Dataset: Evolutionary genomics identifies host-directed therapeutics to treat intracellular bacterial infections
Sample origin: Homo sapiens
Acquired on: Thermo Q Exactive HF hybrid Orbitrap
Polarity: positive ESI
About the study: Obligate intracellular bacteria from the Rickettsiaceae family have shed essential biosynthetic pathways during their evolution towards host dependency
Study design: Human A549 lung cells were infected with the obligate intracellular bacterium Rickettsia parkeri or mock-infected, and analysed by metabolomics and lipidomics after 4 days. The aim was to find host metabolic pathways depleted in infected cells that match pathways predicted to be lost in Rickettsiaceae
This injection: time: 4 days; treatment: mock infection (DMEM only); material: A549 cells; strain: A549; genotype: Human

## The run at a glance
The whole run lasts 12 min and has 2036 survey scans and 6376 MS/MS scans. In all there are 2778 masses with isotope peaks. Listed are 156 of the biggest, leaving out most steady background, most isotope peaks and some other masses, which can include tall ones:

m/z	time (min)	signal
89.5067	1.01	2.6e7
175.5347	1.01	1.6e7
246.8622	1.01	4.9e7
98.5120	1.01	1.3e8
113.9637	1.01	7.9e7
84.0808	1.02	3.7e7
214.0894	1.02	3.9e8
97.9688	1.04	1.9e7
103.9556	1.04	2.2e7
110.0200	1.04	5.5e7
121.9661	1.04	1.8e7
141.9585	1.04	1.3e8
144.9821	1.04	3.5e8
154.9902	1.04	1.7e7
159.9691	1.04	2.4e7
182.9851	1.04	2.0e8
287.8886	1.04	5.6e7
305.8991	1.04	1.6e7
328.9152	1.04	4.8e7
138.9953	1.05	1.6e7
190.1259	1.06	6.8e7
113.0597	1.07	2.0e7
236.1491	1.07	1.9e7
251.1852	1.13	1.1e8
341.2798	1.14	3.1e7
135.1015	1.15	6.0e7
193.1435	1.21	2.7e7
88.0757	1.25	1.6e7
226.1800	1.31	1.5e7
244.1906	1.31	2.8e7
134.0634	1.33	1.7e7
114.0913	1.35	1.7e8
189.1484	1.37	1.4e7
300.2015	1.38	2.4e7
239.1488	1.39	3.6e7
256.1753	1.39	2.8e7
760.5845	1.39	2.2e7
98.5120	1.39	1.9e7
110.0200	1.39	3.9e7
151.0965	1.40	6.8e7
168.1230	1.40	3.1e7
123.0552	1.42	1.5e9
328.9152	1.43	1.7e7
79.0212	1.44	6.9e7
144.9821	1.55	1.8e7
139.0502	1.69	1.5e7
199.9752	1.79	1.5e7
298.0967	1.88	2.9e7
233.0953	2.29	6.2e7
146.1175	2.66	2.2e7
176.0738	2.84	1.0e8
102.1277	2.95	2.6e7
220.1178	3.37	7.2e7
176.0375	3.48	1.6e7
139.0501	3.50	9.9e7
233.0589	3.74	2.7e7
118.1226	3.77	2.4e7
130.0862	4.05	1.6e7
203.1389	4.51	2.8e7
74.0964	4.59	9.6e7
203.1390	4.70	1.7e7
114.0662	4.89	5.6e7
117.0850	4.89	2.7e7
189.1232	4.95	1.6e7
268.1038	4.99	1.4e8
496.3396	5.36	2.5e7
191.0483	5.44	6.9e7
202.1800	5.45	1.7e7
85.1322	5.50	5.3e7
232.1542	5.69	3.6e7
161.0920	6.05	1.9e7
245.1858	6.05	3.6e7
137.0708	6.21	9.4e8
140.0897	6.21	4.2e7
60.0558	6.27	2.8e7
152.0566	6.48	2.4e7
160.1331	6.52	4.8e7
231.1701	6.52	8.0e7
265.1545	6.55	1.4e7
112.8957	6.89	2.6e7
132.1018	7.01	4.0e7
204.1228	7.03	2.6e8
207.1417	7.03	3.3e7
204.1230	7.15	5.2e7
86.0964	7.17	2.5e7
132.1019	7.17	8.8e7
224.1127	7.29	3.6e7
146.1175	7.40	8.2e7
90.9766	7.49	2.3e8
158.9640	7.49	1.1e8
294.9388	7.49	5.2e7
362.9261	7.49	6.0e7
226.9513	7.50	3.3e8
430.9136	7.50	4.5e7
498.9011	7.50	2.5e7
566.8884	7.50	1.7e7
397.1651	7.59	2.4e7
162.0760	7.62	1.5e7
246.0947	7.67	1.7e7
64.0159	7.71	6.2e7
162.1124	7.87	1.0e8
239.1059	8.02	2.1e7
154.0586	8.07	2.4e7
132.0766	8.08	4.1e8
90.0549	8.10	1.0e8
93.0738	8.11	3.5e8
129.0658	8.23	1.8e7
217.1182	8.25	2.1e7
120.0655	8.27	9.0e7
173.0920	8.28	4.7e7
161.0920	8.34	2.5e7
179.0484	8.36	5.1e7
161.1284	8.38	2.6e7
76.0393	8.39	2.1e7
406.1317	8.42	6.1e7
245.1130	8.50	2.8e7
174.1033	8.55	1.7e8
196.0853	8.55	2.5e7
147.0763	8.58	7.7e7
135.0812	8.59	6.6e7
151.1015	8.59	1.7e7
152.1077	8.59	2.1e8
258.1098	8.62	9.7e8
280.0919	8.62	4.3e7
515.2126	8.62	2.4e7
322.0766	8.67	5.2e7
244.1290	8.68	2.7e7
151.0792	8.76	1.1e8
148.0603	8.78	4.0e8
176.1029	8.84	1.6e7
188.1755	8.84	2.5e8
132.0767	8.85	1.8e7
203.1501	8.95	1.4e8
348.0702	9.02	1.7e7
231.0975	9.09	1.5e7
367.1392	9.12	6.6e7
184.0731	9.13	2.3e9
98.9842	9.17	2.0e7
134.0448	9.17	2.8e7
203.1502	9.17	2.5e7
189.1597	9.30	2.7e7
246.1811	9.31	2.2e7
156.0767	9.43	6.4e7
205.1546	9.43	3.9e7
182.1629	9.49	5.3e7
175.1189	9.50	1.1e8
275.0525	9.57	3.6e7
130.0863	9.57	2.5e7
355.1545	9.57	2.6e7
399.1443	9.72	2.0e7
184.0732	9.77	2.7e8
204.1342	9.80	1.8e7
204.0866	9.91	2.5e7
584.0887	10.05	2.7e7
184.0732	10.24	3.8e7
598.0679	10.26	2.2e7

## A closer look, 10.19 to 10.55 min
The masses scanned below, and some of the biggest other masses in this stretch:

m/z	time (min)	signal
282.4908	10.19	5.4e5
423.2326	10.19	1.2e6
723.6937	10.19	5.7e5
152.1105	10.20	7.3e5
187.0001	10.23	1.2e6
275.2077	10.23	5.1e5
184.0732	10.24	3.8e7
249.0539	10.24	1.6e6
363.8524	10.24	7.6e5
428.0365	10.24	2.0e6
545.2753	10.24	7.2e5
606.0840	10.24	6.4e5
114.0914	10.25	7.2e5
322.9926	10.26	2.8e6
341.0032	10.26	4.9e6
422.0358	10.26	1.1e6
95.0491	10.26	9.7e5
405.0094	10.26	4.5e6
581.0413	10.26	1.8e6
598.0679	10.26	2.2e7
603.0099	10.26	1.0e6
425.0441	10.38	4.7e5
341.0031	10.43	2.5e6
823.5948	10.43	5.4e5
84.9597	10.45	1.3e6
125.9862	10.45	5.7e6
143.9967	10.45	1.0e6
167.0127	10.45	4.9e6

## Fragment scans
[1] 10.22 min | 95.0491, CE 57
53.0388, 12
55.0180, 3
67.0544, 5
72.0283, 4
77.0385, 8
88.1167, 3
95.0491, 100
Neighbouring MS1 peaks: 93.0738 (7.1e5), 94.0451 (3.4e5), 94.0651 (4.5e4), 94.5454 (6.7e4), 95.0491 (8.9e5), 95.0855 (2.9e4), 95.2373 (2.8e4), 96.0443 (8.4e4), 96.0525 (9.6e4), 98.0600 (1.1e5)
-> Composition C6H7O+; not identified further. May be an in-source fragment.
Assigned peaks: 53.0388 C4H5+ loss of C2H2O; 55.0180 C3H3O+ loss of C3H4; 67.0544 C5H7+ loss of CO; 77.0385 C6H5+ loss of H2O; 95.0491 C6H7O+ (precursor)

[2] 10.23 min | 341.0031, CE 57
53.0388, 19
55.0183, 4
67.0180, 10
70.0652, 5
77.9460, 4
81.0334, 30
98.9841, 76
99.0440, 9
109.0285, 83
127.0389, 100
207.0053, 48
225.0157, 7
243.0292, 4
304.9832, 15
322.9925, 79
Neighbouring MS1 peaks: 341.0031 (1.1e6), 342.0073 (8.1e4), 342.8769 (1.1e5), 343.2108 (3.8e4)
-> Ion C6H15O12P2+, likely [M+H]+ of C6H14O12P2; structure open. Class: Organooxygen compounds.
Assigned peaks: 53.0388 C4H5+; 67.0180 C4H3O+; 81.0334 C5H5O+; 98.9841 H4O4P+; 99.0440 C5H7O2+; 109.0285 C6H5O2+; 127.0389 C6H7O3+; 304.9832 C6H11O10P2+ loss of 2 H2O; 322.9925 C6H13O11P2+ loss of H2O
Ranked candidates for C6H14O12P2 [M+H]+: 1,6-di-O-phosphono-fructose, O=C(COP(=O)(O)O)C(O)C(O)C(O)COP(=O)(O)O, p=0.16; Fosfructose, O=P(O)(O)OCC1OC(O)(COP(=O)(O)O)C(O)C1O, p=0.14; 1D-Myo-inositol 1,3-bisphosphate, O=P(O)(O)OC1C(O)C(O)C(O)C(OP(=O)(O)O)C1O, p=0.09; Glucose-1,6-diphosphate, O=P(O)(O)OCC1OC(OP(=O)(O)O)C(O)C(O)C1O, p=0.07; O=P(O)(O)OCC1OC(O)C(OP(=O)(O)O)C(O)C1O (in silico), p=0.04; other, p=0.50

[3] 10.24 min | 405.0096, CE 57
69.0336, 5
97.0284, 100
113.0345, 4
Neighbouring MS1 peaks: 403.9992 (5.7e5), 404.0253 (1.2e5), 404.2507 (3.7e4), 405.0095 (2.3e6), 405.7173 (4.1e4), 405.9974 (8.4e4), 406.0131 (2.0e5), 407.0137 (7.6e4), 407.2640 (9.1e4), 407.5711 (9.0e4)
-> C9H14N2O12P2, seen as [M+H]+. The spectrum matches Uridine 5'-diphosphate, O(CC1OC(n2ccc(=O)[nH]c2=O)C(O)C1O)P(=O)(O)OP(=O)(O)O (MSI level 2). A positional isomer or stereoisomer could give the same spectrum. Compound class: Pyrimidine nucleotides.
Assigned peaks: 69.0336 C4H5O+; 97.0284 C5H5O2+; 113.0345 C4H5N2O2+ (*n1ccc(=O)[nH]c1=O)

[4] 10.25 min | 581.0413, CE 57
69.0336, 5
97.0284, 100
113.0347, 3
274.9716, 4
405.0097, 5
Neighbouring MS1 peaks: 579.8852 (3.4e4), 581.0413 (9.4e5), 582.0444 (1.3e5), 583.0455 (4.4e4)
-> Likely Uridine 5'-diphosphoglucuronic acid, O=C(O)C1OC(OP(=O)(O)OP(=O)(O)OCC2OC(n3ccc(=O)[nH]c3=O)C(O)C2O)C(O)C(O)C1O or a close isomer (C15H22N2O18P2, [M+H]+). Class: Pyrimidine nucleotides.
Assigned peaks: 69.0336 C4H5O+; 97.0284 C5H5O2+; 405.0097 C9H15N2O12P2+

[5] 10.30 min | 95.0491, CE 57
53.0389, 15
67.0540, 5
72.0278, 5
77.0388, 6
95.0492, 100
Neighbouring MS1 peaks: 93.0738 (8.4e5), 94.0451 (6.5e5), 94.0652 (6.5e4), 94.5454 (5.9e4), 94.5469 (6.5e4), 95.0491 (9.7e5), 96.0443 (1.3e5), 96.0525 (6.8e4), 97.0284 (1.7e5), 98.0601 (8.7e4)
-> Ion C6H7O+, likely [M+H]+ of C6H6O; structure open.
Assigned peaks: 53.0389 C4H5+ loss of C2H2O; 67.0540 C5H7+ loss of CO; 77.0388 C6H5+ loss of H2O; 95.0492 C6H7O+ (precursor)
Ranked candidates for C6H6O [M+H]+: Phenol, Oc1ccccc1, p=0.46; bicyclo[2.2.0]hex-5-en-2-one, O=C1CC2C=CC12, p=0.13; hex-5-en-3-yn-2-one, C=CC#CC(C)=O, p=0.09; other, p=0.32

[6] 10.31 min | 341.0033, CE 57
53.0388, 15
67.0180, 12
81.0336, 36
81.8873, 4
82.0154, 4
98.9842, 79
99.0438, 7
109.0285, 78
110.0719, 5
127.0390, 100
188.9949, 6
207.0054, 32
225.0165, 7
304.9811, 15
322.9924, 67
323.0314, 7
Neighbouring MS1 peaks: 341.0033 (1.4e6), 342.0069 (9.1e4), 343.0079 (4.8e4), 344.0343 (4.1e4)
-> Ion C6H15O12P2+, likely [M+H]+ of C6H14O12P2; structure open. Class: Organooxygen compounds.
Assigned peaks: 53.0388 C4H5+; 67.0180 C4H3O+; 81.0336 C5H5O+; 98.9842 H4O4P+; 99.0438 C5H7O2+; 109.0285 C6H5O2+; 127.0390 C6H7O3+; 322.9924 C6H13O11P2+ loss of H2O
Ranked candidates for C6H14O12P2 [M+H]+: 1,6-di-O-phosphono-fructose, O=C(COP(=O)(O)O)C(O)C(O)C(O)COP(=O)(O)O, p=0.16; Fosfructose, O=P(O)(O)OCC1OC(O)(COP(=O)(O)O)C(O)C1O, p=0.14; 1D-Myo-inositol 1,3-bisphosphate, O=P(O)(O)OC1C(O)C(O)C(O)C(OP(=O)(O)O)C1O, p=0.09; Glucose-1,6-diphosphate, O=P(O)(O)OCC1OC(OP(=O)(O)O)C(O)C(O)C1O, p=0.07; O=P(O)(O)OCC1OC(O)C(OP(=O)(O)O)C(O)C1O (in silico), p=0.04; other, p=0.50

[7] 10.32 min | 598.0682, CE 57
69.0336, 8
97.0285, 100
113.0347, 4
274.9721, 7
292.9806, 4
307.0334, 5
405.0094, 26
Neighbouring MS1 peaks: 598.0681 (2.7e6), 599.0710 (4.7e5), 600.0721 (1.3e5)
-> Elutes with scan 4, and the two masses fit one molecule, C15H22N2O18P2, as [M+H]+ there and [M+NH4]+ here. So this ion is probably C15H26N3O18P2+.
Assigned peaks: 69.0336 C4H5O+; 97.0285 C5H5O2+; 274.9721 C5H9O9P2+; 405.0094 C9H15N2O12P2+

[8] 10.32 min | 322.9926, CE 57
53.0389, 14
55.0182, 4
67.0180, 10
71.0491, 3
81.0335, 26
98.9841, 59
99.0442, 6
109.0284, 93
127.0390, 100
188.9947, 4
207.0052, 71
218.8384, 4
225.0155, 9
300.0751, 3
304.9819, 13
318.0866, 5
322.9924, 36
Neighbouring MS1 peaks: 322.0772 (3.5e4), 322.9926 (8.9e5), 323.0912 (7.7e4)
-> Comes out with scan 2, and the two masses fit one molecule, C6H14O12P2, as [M+H]+ there and [M+H-H2O]+ here. So this ion is probably C6H13O11P2+.
Assigned peaks: 53.0389 C4H5+; 67.0180 C4H3O+; 81.0335 C5H5O+; 98.9841 H4O4P+; 99.0442 C5H7O2+; 109.0284 C6H5O2+; 127.0390 C6H7O3+; 225.0155 C6H10O7P+ loss of H3PO4; 304.9819 C6H11O10P2+ loss of H2O; 322.9924 C6H13O11P2+ (precursor)

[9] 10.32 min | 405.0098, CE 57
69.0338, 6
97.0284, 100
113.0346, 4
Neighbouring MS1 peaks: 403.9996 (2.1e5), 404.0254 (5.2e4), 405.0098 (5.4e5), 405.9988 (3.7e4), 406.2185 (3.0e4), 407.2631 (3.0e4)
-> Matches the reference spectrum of Uridine 5'-diphosphate. Formula C9H14N2O12P2, ion [M+H]+, structure O1C(COP(=O)(O)OP(=O)(O)O)C(O)C(O)C1n1ccc(=O)[nH]c1=O. (Nucleosides, nucleotides, and analogues > Pyrimidine nucleotides).
Assigned peaks: 69.0338 C4H5O+; 97.0284 C5H5O2+; 113.0346 C4H5N2O2+ (*n1ccc(=O)[nH]c1=O)

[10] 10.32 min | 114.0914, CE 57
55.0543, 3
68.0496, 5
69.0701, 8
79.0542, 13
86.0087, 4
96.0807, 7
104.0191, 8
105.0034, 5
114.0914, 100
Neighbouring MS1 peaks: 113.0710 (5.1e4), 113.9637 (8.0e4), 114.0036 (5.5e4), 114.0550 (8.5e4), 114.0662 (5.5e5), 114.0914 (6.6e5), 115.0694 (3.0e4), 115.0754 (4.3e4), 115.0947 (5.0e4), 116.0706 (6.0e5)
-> Composition C6H12NO+; not identified further.
Assigned peaks: 55.0543 C4H7+ loss of C2H5NO; 68.0496 C4H6N+ loss of C2H6O; 69.0701 C5H9+ loss of CH3NO; 79.0542 C6H7+ loss of H2O + NH3; 96.0807 C6H10N+ loss of H2O; 114.0914 C6H12NO+ (precursor)
Ranked candidates: Caprolactam, OC1=NCCCCC1 as [M+H]+, p=0.39; Aminocaproic acid, NCCCCCC(=O)O as [M+H-H2O]+, p=0.10; Cyclohexanone oxime, ON=C1CCCCC1 as [M+H]+, p=0.05; other, p=0.46

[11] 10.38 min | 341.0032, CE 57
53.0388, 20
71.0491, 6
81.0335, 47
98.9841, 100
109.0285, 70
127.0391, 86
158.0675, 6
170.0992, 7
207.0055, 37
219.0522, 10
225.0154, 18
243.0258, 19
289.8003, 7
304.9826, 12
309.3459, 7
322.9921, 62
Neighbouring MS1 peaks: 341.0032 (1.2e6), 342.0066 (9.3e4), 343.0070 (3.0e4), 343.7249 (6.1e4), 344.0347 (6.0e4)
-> Composition C6H15O12P2+; not identified further. Class: Organooxygen compounds.
Assigned peaks: 53.0388 C4H5+; 71.0491 C4H7O+; 81.0335 C5H5O+; 98.9841 H4O4P+; 109.0285 C6H5O2+; 127.0391 C6H7O3+; 243.0258 C6H12O8P+ loss of H3PO4; 304.9826 C6H11O10P2+ loss of 2 H2O; 322.9921 C6H13O11P2+ loss of H2O

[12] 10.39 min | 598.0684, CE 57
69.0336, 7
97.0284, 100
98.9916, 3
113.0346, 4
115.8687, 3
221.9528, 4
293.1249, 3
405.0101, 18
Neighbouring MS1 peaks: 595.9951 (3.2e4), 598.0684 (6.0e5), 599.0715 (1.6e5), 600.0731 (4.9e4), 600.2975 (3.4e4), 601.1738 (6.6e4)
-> Elutes with scan 4, and the two masses fit one molecule, C15H22N2O18P2, as [M+H]+ there and [M+NH4]+ here. So this ion is probably C15H26N3O18P2+.
Assigned peaks: 69.0336 C4H5O+; 97.0284 C5H5O2+; 405.0101 C9H15N2O12P2+

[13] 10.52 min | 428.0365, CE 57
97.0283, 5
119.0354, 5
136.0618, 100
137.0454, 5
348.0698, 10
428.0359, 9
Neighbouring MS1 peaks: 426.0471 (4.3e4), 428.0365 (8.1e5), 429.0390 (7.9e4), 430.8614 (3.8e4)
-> Tentatively Adenosine 5'-diphosphate, Nc1ncnc2c1ncn2C1OC(COP(=O)(O)OP(=O)(O)O)C(O)C1O (C10H15N5O10P2, [M+H]+). Class: Purine nucleotides.
Assigned peaks: 97.0283 C5H5O2+; 119.0354 C5H3N4+; 136.0618 C5H6N5+; 348.0698 C10H15N5O7P+ loss of HPO3; 428.0359 C10H16N5O10P2+ (precursor)
Ranked candidates for C10H15N5O10P2 [M+H]+: Adenosine 5'-diphosphate, Nc1ncnc2c1ncn2C1OC(COP(=O)(O)OP(=O)(O)O)C(O)C1O, p=0.69; Adenosine 3',5'-diphosphate, Nc1ncnc2c1ncn2C1OC(COP(=O)(O)O)C(OP(=O)(O)O)C1O, p=0.05; other, p=0.26

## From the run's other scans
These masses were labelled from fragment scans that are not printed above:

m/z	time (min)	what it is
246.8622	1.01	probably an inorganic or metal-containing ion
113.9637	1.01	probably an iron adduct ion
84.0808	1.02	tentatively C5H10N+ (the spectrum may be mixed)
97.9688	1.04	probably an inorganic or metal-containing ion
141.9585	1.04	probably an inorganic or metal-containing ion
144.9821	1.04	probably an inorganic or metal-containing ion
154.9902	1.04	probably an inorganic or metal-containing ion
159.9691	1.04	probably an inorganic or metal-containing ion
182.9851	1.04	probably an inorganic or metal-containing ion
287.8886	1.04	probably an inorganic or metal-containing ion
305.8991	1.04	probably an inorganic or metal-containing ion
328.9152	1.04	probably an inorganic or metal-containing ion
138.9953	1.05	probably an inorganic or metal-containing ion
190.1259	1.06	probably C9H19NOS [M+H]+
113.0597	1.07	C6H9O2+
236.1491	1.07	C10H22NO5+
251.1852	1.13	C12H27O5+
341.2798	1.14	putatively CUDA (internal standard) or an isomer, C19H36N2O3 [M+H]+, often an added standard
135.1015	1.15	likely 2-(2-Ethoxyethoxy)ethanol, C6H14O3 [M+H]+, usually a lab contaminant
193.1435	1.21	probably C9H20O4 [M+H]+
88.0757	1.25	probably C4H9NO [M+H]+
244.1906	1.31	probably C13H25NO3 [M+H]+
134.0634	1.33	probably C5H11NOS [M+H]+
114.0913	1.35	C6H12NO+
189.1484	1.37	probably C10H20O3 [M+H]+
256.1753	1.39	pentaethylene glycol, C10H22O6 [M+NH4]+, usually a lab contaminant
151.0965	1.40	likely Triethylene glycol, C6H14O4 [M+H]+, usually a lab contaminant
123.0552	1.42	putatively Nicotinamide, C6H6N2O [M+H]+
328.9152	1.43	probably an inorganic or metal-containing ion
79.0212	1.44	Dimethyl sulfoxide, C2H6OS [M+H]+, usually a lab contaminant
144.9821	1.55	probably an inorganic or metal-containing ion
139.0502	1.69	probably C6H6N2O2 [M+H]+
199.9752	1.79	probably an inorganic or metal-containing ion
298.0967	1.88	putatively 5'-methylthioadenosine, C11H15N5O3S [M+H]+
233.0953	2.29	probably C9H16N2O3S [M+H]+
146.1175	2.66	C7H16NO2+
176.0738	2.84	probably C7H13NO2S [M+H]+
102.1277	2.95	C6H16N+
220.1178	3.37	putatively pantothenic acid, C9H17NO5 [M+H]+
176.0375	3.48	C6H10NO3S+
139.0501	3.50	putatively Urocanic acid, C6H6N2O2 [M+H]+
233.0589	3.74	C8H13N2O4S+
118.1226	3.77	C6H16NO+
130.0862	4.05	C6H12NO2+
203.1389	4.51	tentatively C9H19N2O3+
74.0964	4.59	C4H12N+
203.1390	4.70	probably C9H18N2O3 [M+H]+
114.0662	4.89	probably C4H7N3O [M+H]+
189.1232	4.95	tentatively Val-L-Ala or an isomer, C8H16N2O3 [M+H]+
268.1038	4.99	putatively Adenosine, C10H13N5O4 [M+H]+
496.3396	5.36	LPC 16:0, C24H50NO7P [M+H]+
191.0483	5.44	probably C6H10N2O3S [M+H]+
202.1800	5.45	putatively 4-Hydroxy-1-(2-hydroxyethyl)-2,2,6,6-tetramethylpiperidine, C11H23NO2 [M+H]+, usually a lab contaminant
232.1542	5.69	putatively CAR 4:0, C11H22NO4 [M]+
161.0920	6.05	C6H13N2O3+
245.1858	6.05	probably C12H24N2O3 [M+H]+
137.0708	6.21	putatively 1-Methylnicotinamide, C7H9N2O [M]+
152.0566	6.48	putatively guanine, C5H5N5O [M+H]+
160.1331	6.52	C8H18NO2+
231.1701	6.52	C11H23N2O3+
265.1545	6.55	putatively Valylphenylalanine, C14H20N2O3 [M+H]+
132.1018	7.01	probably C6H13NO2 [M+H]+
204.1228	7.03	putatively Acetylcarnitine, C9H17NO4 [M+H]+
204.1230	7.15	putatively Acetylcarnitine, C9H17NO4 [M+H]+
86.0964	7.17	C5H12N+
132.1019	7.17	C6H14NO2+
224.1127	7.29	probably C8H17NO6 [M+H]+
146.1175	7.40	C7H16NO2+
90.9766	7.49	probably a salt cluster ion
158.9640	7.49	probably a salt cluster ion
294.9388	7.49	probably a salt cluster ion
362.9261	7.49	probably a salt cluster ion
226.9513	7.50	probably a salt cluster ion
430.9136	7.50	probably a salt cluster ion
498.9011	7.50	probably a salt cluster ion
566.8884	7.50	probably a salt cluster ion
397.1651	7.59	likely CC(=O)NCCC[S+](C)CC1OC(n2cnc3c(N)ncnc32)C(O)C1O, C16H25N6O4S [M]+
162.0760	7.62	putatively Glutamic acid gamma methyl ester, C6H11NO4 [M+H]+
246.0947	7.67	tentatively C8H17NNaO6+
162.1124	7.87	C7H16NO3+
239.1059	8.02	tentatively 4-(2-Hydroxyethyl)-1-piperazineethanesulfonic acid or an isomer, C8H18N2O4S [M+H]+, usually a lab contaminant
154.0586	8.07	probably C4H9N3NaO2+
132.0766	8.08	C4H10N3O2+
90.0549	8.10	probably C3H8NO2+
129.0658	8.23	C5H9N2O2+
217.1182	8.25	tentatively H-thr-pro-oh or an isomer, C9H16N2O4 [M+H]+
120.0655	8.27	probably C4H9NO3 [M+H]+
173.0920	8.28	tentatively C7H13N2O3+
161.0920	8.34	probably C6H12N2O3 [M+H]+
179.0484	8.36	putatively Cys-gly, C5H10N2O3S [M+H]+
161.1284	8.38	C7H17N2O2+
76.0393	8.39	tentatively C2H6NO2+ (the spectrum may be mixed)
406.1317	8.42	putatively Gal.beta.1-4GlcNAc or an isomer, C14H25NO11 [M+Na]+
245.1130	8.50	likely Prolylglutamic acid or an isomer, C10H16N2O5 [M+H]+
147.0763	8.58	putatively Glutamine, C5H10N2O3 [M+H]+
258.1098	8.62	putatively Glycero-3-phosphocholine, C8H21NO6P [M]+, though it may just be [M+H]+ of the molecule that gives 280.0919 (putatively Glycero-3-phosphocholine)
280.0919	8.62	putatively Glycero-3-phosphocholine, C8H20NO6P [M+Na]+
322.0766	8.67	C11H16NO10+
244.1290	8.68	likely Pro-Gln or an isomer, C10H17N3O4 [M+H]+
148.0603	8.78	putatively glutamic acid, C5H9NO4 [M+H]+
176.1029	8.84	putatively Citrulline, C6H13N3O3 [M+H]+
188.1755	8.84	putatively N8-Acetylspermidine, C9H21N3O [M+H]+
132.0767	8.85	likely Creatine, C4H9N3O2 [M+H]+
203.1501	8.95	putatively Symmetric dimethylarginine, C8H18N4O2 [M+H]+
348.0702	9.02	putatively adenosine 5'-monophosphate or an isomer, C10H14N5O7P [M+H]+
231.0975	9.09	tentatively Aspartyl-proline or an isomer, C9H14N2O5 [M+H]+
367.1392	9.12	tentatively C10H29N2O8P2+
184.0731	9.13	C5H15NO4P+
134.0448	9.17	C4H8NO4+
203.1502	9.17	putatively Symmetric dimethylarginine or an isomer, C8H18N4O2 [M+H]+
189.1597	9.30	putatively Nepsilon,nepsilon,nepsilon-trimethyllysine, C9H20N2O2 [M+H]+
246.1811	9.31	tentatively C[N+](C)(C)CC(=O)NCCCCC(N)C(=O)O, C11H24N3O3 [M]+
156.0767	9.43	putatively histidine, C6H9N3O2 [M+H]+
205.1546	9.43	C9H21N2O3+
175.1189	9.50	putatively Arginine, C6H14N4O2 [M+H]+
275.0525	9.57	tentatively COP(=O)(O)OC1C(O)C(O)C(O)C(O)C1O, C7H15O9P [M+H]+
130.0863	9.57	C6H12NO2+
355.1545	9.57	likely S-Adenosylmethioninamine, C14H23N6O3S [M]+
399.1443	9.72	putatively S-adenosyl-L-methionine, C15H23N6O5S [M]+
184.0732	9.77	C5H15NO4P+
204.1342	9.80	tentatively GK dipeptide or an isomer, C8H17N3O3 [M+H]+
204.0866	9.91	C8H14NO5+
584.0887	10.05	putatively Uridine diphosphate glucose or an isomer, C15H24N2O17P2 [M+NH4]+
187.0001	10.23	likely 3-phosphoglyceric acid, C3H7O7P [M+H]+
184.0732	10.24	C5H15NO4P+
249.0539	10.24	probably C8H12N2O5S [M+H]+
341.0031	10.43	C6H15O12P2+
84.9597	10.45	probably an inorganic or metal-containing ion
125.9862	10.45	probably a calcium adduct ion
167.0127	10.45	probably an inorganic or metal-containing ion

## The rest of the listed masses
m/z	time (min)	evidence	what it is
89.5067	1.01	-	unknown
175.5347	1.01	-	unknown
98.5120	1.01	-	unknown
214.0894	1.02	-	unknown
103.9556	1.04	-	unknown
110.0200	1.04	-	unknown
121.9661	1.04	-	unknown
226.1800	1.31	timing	probably [M+H-H2O]+ of the molecule that gives 244.1906 (C13H25NO3)
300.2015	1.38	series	probably a PEG-type polymer or detergent, one of a series with steps of C2H4O
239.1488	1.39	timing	probably [M+H]+ of the molecule that gives 256.1753 (pentaethylene glycol), usually a lab contaminant
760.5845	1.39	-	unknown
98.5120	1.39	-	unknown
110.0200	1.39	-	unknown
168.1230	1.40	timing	probably [M+NH4]+ of the molecule that gives 151.0965 (likely Triethylene glycol), usually a lab contaminant
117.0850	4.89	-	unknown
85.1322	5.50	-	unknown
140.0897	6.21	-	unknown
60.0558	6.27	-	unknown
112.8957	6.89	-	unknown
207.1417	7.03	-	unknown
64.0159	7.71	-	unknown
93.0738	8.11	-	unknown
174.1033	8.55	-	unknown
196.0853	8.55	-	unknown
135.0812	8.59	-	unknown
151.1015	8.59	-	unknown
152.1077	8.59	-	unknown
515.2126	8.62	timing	probably [2M+H]+ of the molecule that gives 280.0919 (putatively Glycero-3-phosphocholine)
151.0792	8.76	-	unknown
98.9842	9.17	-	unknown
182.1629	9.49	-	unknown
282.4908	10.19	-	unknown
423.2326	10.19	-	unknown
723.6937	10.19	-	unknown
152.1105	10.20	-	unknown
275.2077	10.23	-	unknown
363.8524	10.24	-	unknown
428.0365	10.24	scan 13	tentatively Adenosine 5'-diphosphate, C10H15N5O10P2 [M+H]+
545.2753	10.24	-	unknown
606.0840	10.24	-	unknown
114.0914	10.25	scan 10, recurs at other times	C6H12NO+ (perhaps background, or a peak's tail)
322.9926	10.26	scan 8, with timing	probably [M+H-H2O]+ of the molecule that gives 341.0032 (C6H14O12P2)
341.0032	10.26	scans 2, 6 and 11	probably C6H14O12P2 [M+H]+
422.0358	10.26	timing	probably [M+NH4]+ of the molecule that gives 405.0094 (putatively Uridine 5'-diphosphate)
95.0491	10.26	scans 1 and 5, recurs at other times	probably C6H6O [M+H]+ (perhaps background, or a peak's tail)
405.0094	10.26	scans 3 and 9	putatively Uridine 5'-diphosphate, C9H14N2O12P2 [M+H]+
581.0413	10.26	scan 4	likely Uridine 5'-diphosphoglucuronic acid or an isomer, C15H22N2O18P2 [M+H]+
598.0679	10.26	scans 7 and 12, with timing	probably [M+NH4]+ of the molecule that gives 581.0413 (likely Uridine 5'-diphosphoglucuronic acid or an isomer)
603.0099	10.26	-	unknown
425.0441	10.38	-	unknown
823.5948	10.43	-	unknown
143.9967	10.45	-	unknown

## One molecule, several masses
- At 1.31 min, 2 masses probably come from one molecule, C13H25NO3: 244.1906 [M+H]+ and 226.1800 [M+H-H2O]+.
- At 1.39 min, 2 masses probably come from one molecule, pentaethylene glycol (C10H22O6), usually a lab contaminant: 256.1753 [M+NH4]+ and 239.1488 [M+H]+.
- At 1.40 min, 2 masses probably come from one molecule, likely Triethylene glycol (C6H14O4), usually a lab contaminant: 151.0965 [M+H]+ and 168.1230 [M+NH4]+.
- At 8.62 min, 2 masses probably come from one molecule, putatively Glycero-3-phosphocholine (C8H20NO6P): 280.0919 [M+Na]+ and 515.2126 [2M+H]+.
- At 10.26 min, 2 masses probably come from one molecule, C6H14O12P2: 341.0032 [M+H]+ and 322.9926 [M+H-H2O]+.
- At 10.26 min, 2 masses probably come from one molecule, putatively Uridine 5'-diphosphate (C9H14N2O12P2): 405.0094 [M+H]+ and 422.0358 [M+NH4]+.
- At 10.26 min, 2 masses probably come from one molecule, likely Uridine 5'-diphosphoglucuronic acid or an isomer (C15H22N2O18P2): 581.0413 [M+H]+ and 598.0679 [M+NH4]+.